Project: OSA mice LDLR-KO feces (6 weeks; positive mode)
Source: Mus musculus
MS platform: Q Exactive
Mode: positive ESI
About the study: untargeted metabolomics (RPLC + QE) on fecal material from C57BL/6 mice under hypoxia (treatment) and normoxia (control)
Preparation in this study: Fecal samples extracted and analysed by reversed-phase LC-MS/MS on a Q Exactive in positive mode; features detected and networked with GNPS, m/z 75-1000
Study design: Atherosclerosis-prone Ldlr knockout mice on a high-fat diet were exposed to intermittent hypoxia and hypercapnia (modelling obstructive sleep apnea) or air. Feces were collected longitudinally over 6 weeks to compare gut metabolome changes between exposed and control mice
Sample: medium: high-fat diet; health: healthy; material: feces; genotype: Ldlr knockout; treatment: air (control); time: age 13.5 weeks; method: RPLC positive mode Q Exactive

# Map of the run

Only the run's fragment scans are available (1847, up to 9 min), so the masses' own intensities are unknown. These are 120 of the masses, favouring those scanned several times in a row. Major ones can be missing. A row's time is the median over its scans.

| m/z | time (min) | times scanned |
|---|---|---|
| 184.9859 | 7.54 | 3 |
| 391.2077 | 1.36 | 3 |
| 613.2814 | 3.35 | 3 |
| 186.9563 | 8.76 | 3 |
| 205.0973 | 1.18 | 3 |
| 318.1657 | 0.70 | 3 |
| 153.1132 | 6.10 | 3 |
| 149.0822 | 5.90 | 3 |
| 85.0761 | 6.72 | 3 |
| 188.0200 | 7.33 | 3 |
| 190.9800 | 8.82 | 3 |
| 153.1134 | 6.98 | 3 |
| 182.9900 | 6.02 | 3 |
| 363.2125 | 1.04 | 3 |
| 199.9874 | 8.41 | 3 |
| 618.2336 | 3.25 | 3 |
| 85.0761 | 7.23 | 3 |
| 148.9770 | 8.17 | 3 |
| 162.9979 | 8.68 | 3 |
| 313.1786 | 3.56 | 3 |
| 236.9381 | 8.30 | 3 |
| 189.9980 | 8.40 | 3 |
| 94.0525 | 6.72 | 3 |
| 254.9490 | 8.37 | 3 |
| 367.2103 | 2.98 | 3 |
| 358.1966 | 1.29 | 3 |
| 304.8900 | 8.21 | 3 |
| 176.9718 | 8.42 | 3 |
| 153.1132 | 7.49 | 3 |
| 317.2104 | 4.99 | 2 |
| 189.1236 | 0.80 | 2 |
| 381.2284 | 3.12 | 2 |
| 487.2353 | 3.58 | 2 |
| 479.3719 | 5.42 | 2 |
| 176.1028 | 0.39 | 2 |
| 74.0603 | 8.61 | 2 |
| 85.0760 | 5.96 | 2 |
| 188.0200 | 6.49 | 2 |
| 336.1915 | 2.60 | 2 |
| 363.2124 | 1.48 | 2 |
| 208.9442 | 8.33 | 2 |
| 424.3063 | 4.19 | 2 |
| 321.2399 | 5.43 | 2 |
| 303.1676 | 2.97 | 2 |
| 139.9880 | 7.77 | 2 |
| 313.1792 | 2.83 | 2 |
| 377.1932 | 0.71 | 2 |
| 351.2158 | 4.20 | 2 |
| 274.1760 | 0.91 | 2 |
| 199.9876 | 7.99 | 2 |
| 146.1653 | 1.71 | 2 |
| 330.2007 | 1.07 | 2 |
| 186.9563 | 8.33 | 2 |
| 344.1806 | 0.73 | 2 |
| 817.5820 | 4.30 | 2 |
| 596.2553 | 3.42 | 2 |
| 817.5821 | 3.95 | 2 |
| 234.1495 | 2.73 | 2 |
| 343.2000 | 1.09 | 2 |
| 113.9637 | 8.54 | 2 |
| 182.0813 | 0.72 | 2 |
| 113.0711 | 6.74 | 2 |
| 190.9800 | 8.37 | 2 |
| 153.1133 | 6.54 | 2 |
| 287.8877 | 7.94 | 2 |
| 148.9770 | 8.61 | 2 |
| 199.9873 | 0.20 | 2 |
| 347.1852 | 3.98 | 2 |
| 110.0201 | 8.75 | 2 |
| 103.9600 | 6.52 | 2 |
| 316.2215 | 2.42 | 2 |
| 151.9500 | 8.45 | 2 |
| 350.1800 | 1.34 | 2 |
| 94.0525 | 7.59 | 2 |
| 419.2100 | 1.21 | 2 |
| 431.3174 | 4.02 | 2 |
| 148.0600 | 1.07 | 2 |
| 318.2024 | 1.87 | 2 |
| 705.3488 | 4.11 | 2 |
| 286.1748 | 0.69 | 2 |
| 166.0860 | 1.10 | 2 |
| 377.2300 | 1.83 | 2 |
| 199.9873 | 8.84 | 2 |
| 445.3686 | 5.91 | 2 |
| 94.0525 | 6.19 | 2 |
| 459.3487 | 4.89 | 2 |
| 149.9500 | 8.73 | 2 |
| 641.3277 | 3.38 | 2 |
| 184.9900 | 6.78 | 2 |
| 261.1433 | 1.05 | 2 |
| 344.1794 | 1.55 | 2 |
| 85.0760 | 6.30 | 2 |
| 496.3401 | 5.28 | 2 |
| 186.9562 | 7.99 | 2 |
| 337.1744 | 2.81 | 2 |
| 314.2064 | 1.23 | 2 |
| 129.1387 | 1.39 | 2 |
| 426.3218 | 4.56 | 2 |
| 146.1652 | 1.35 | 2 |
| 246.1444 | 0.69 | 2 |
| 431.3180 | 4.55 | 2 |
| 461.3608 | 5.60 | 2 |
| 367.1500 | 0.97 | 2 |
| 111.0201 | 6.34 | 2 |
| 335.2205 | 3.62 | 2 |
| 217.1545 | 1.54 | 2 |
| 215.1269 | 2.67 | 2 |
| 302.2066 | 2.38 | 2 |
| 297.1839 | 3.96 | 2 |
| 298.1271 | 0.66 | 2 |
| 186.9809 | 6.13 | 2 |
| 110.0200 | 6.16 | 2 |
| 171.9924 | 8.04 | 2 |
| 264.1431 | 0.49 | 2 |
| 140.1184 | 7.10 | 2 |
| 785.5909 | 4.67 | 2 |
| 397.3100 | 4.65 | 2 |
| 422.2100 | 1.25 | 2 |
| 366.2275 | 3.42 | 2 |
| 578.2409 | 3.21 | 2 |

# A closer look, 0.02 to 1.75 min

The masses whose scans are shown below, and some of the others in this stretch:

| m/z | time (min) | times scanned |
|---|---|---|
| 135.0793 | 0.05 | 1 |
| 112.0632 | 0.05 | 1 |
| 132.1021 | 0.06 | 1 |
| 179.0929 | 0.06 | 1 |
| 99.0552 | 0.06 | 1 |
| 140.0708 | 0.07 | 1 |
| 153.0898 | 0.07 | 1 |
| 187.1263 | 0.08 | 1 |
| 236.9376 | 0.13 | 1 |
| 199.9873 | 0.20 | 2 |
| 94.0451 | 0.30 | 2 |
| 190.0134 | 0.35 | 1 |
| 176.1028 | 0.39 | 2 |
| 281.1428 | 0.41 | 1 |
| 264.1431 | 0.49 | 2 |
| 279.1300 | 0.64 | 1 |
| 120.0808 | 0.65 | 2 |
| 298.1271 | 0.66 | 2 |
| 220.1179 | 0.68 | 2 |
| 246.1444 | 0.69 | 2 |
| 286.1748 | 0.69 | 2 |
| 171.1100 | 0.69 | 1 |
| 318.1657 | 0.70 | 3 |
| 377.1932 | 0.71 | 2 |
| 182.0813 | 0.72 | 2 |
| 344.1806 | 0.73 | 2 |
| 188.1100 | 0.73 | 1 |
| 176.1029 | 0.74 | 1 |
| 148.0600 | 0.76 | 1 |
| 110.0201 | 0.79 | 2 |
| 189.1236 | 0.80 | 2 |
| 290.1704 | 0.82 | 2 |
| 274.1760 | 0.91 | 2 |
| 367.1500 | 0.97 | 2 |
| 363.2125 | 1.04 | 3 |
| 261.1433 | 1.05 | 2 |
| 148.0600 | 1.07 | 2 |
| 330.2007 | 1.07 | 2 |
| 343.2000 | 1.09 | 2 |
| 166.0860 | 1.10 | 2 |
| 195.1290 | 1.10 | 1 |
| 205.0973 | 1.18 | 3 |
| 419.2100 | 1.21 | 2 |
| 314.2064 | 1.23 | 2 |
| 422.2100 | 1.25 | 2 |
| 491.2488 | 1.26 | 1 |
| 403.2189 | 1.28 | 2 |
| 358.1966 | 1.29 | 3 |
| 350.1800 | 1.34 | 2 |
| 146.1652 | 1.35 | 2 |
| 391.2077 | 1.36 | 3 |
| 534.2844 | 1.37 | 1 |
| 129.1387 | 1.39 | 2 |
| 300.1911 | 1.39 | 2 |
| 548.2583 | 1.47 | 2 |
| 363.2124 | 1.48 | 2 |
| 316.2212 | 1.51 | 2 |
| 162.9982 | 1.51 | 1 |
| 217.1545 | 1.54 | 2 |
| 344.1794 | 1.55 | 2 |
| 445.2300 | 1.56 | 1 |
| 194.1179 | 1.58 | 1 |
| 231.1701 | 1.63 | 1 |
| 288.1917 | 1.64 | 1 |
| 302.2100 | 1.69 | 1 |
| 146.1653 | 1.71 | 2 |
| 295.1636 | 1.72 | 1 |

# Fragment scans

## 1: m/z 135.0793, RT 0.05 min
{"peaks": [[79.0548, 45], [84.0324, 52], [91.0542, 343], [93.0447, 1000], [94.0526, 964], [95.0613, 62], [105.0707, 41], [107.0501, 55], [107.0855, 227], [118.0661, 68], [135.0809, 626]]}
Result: Best ion formula, uncertain: C9H11O+. This ion alone may not settle the call.

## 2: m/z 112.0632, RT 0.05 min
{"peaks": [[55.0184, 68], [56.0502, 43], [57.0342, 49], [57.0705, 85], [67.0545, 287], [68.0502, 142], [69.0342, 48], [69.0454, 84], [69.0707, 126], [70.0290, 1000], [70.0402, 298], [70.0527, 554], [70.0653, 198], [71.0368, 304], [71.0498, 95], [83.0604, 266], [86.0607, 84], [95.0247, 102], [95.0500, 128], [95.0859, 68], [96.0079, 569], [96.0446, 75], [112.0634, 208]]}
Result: Neutral losses: C2H2O to 70.0527. By mass alone: 83.0604 C4H7N2+, 70.0653 C4H8N+, 70.0290 C3H4NO+, 68.0502 C4H6N+, 67.0545 C5H7+.

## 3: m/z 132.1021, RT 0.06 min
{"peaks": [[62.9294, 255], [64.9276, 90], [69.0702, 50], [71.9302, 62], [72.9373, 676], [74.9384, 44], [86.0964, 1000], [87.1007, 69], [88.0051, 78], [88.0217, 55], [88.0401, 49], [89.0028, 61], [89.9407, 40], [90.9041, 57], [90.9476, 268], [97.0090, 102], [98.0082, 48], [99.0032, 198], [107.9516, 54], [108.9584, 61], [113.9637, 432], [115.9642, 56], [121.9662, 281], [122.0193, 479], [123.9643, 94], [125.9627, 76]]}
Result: [M+H]+ of C6H13NO2; a weak lead is Leucine, CC(C)CC(N)C(=O)O or something close to it. Much of the strong signal is not assigned to this ion.

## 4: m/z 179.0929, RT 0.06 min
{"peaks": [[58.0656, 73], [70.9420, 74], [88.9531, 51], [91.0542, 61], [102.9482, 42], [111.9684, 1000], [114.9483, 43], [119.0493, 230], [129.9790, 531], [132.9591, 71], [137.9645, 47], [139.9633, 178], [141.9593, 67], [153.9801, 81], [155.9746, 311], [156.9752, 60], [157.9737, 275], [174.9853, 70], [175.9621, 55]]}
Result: Composition C8H11N4O+; not identified further. This scan alone may not settle the call. Much of the strong signal is not assigned to this ion.

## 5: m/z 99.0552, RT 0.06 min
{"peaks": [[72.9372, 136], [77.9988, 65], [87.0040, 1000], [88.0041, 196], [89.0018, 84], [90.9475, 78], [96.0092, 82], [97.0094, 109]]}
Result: Composition C4H7N2O+; not identified further. This scan alone may not settle the call. Much of the strong signal is not assigned to this ion.

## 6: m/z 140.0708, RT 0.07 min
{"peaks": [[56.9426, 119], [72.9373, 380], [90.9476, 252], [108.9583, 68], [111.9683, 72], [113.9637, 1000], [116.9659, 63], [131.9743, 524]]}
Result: Likely inorganic or metal-containing ion. Estimated probability 0.80.

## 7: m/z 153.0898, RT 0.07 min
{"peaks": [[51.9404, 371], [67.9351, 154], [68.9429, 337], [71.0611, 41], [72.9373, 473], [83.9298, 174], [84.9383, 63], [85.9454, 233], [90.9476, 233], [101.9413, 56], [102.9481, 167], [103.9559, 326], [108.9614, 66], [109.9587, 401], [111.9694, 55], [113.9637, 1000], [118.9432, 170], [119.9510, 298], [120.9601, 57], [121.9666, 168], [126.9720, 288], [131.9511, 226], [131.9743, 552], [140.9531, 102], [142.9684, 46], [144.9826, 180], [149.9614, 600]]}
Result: Likely inorganic or metal-containing ion. Estimated probability 0.80.

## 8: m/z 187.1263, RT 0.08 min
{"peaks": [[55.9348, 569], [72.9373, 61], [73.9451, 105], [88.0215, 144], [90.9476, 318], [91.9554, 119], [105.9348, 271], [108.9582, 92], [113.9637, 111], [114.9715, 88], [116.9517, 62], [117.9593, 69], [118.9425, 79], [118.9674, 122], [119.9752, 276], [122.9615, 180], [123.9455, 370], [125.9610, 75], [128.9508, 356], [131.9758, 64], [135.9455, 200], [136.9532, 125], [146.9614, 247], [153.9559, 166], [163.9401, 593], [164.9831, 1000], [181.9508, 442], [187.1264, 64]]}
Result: Likely inorganic or metal-containing ion. Estimated probability 0.80.

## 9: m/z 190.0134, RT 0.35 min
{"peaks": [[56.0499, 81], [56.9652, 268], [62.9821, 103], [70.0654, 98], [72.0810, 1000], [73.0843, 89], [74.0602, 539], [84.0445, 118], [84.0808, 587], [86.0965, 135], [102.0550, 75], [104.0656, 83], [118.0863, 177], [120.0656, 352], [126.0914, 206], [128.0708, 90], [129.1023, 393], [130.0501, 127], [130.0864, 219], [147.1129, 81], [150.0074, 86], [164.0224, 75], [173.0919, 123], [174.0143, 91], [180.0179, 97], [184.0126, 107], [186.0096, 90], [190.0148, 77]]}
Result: Unassigned.

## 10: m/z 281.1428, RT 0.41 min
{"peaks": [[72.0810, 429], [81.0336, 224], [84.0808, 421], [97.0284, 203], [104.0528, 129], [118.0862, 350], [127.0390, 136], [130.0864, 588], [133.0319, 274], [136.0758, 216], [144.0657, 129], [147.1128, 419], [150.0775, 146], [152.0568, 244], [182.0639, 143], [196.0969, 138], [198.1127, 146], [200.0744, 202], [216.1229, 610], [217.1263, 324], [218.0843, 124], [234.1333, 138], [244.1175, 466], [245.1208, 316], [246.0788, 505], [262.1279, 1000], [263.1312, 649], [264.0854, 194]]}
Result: Neutral losses: H2O to 263.1312, 2 H2O to 245.1208, CH2O2 + H2O to 217.1263. By mass alone: 84.0808 C5H10N+, 72.0810 C4H10N+.

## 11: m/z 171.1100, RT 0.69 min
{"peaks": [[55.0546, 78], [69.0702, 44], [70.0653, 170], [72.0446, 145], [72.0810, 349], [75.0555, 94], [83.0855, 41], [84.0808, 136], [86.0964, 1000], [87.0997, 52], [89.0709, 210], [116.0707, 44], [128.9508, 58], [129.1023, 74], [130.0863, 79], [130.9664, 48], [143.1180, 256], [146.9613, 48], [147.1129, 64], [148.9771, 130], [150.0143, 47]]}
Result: Fragment formulas: 143.1180 C7H15N2O+, 89.0709 C3H9N2O+, 86.0964 C5H12N+, 72.0810 C4H10N+, 72.0446 C3H6NO+, 70.0653 C4H8N+. C8H15N2O2+; most likely C8H14N2O2 as [M+H]+. No structure assigned. Estimated probability 0.87.

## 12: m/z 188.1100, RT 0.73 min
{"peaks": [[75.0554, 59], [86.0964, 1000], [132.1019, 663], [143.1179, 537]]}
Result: C8H15N2O3+; most likely C8H14N2O3 as [M+H]+. No structure assigned. What was isolated is the M+1 isotope of that ion. Estimated probability 0.76.

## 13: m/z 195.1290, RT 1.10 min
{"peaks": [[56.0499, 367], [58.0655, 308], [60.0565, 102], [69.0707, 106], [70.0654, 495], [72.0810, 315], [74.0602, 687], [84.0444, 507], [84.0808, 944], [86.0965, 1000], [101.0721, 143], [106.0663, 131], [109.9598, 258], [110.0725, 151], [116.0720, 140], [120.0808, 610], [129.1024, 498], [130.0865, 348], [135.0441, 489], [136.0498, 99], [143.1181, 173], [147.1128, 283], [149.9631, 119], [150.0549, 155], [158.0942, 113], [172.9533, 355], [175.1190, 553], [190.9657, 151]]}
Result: By mass alone: 86.0965 C5H12N+, 74.0602 C3H8NO+, 72.0810 C4H10N+, 58.0655 C3H8N+.

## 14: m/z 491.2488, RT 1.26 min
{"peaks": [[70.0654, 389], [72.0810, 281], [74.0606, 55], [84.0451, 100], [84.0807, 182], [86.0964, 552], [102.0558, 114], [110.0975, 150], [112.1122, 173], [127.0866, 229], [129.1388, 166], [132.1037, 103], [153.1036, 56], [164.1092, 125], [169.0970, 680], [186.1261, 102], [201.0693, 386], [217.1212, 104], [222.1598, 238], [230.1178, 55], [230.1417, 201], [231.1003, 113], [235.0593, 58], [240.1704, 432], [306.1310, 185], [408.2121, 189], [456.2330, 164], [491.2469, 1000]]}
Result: By mass alone: 112.1122 C7H14N+, 86.0964 C5H12N+, 84.0807 C5H10N+, 72.0810 C4H10N+, 70.0654 C4H8N+.

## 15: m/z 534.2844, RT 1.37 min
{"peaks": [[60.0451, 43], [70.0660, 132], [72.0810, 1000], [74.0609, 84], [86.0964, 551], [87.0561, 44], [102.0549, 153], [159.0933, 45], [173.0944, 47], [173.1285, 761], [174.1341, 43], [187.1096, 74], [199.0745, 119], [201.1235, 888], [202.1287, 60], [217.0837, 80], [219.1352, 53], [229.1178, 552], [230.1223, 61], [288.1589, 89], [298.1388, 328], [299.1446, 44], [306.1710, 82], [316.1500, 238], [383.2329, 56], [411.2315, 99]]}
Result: By mass alone: 102.0549 C4H8NO2+, 86.0964 C5H12N+, 74.0609 C3H8NO+, 72.0810 C4H10N+, 70.0660 C4H8N+.

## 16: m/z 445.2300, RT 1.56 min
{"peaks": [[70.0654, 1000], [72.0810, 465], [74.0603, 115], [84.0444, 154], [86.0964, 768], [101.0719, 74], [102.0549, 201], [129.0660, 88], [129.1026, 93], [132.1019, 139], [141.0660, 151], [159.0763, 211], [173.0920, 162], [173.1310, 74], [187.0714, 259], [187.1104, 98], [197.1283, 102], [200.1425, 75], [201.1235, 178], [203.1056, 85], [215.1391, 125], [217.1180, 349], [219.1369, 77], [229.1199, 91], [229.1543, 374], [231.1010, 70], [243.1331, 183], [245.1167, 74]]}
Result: C19H33N4O8+; most likely C19H32N4O8 as [M+H]+. No structure assigned. This scan alone may not settle the call. Estimated probability 0.86.

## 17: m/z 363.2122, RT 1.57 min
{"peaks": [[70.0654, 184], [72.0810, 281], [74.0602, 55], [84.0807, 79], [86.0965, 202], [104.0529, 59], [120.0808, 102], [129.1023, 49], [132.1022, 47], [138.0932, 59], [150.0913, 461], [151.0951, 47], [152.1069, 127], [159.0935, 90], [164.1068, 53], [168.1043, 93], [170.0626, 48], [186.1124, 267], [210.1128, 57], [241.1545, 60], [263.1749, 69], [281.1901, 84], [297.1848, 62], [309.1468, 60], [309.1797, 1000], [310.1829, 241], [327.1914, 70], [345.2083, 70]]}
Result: Fragment formulas: 309.1797 C16H25N2O4+, 186.1124 C9H16NO3+, 150.0913 C9H12NO+, 72.0810 C4H10N+. C16H31N2O7+; most likely C16H30N2O7 as [M+H]+. No structure assigned. Estimated probability 0.91.

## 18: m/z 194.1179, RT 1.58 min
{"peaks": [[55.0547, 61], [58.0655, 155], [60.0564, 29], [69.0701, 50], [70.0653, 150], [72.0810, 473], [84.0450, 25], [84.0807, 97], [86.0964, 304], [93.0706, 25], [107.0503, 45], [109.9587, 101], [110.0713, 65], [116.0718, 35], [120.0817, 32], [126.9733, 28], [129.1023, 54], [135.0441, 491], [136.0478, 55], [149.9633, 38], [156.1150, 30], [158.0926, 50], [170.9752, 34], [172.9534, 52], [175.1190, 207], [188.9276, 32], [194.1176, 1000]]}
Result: Composition C11H16NO2+; not identified further. Estimated probability 0.99.

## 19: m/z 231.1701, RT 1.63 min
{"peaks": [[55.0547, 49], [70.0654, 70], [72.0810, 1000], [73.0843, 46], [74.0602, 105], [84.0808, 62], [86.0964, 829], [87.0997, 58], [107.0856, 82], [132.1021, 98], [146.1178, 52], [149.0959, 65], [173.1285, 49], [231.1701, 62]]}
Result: C11H23N2O3+; most likely C11H22N2O3 as [M+H]+. No structure assigned. Estimated probability 0.94.
Ranked candidates for C11H22N2O3 [M+H]+: Valylleucine, CC(C)CC(NC(=O)C(N)C(C)C)C(=O)O 8% | ValylIsoleucine, CCC(C)C(NC(=O)C(N)C(C)C)C(=O)O 5% | other 87%

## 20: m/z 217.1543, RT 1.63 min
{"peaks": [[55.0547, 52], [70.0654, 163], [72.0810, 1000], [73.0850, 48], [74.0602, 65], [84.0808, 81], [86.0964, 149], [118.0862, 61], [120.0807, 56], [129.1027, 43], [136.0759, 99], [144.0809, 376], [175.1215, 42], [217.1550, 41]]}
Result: C10H21N2O3+; most likely C10H20N2O3 as [M+H]+. No structure assigned. Estimated probability 0.99.

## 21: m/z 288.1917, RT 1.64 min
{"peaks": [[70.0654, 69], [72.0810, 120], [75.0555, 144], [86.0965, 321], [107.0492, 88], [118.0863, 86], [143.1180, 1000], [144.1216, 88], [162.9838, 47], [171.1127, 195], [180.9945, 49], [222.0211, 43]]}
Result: C13H26N3O4+; most likely C13H25N3O4 as [M+H]+. No structure assigned. Estimated probability 0.96.
Ranked candidates for C13H25N3O4 [M+H]+: Gly-Ile-Val, CCC(C)C(NC(=O)CN)C(=O)NC(C(=O)O)C(C)C 23% | Gly-Leu-Val, CC(C)CC(NC(=O)CN)C(=O)NC(C(=O)O)C(C)C 7% | other 70%

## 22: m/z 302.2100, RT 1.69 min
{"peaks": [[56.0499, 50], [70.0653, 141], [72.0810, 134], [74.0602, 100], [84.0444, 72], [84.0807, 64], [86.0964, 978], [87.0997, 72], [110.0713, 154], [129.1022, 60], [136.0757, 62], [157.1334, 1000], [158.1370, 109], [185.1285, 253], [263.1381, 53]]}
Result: Assigned ions: 185.1285 C9H17N2O2+, 157.1334 C8H17N2O+, 110.0713 C5H8N3+, 86.0964 C5H12N+, 72.0810 C4H10N+, 70.0653 C4H8N+. C14H28N3O4+; most likely C14H27N3O4 as [M+H]+. No structure assigned. Estimated probability 0.99.
Ranked candidates for C14H27N3O4 [M+H]+: Ala-Ile-Val, CCC(C)C(NC(=O)C(C)N)C(=O)NC(C(=O)O)C(C)C 11% | Ala-Leu-Val, CC(C)CC(NC(=O)C(C)N)C(=O)NC(C(=O)O)C(C)C 5% | other 84%

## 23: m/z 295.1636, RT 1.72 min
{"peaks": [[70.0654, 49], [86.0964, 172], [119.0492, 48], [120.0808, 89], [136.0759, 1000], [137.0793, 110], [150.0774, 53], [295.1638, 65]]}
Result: Putatively H-Tyr-Leu-OH (C15H22N2O4, [M+H]+): CC(C)CC(NC(=O)C(N)Cc1ccc(O)cc1)C(=O)O Stereochemistry is not determined.

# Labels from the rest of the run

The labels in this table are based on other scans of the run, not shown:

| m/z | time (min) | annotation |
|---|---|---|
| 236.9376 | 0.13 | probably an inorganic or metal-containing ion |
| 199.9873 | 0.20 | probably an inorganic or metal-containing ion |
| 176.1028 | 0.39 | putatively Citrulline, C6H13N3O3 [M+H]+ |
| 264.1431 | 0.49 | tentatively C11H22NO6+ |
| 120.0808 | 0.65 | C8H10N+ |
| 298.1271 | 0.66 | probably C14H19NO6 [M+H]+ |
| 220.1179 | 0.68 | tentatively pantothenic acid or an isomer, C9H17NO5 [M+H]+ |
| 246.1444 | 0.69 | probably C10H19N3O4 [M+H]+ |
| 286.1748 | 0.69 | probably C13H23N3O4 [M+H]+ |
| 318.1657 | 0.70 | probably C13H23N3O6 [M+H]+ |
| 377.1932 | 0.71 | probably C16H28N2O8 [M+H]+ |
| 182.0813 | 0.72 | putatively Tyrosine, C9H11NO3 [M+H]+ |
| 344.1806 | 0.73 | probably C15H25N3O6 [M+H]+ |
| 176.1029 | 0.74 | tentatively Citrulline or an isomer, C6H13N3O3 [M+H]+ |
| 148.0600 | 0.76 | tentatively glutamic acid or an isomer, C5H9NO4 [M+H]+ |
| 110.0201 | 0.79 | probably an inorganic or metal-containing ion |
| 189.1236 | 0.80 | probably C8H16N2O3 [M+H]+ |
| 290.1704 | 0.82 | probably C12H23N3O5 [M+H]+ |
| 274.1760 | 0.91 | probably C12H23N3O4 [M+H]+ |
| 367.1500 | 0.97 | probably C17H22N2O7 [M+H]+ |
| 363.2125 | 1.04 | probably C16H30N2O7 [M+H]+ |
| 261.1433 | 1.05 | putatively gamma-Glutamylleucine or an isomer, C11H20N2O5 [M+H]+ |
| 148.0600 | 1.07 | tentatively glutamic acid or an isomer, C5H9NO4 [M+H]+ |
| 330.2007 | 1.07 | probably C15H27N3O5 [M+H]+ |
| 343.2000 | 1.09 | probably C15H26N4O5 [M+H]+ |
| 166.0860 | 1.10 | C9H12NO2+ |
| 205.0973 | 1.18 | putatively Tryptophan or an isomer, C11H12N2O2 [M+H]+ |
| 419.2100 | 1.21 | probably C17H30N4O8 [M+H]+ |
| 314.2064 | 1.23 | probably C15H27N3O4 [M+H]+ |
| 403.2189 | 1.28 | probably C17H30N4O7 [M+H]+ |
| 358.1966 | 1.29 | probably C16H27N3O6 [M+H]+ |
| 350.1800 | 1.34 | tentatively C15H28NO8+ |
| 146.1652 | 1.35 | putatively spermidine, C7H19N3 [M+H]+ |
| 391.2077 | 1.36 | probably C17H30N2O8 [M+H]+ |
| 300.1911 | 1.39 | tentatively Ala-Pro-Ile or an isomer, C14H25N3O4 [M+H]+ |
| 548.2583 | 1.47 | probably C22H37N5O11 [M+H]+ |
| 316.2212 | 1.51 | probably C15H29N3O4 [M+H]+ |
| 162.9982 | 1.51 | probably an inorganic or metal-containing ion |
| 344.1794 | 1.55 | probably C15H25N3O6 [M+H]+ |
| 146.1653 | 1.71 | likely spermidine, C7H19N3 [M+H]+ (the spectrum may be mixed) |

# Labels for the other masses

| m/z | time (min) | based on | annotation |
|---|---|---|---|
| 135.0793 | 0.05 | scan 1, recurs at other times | tentatively C9H11O+ (perhaps background, or a peak's tail) |
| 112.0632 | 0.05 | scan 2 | no label |
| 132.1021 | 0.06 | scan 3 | tentatively Leucine or an isomer, C6H13NO2 [M+H]+ (the spectrum may be mixed) |
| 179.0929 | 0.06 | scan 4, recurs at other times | probably C8H11N4O+ (the spectrum may be mixed) (perhaps background, or a peak's tail) |
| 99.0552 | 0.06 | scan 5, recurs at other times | probably C4H7N2O+ (the spectrum may be mixed) (perhaps background, or a peak's tail) |
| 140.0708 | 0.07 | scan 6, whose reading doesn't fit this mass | no label |
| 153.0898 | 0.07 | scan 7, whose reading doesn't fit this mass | no label |
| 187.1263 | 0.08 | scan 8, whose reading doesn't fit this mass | no label |
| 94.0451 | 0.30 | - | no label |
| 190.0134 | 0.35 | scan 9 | no label |
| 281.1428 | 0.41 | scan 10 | no label |
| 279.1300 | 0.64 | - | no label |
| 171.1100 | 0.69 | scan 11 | probably C8H14N2O2 [M+H]+ |
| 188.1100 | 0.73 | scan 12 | perhaps an isotope peak of C8H15N2O3+ |
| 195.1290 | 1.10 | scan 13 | no label |
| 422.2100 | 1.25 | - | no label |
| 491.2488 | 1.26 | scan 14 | no label |
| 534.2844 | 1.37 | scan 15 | no label |
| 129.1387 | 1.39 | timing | probably [M+H-NH3]+ of the molecule that gives 146.1652 (putatively spermidine) |
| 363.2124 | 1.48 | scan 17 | probably C16H30N2O7 [M+H]+ |
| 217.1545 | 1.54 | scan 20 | probably C10H20N2O3 [M+H]+ |
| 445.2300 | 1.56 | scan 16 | probably C19H32N4O8 [M+H]+ |
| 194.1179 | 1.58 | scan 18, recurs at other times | C11H16NO2+ (perhaps background, or a peak's tail) |
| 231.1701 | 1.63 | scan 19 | probably C11H22N2O3 [M+H]+ |
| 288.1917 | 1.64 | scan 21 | probably C13H25N3O4 [M+H]+ |
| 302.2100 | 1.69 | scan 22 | probably C14H27N3O4 [M+H]+ |
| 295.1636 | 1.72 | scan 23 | putatively H-Tyr-Leu-OH or an isomer, C15H22N2O4 [M+H]+ |

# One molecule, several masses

- At 1.35 min, 2 masses probably come from one molecule, putatively spermidine (C7H19N3): 146.1652 [M+H]+ and 129.1387 [M+H-NH3]+.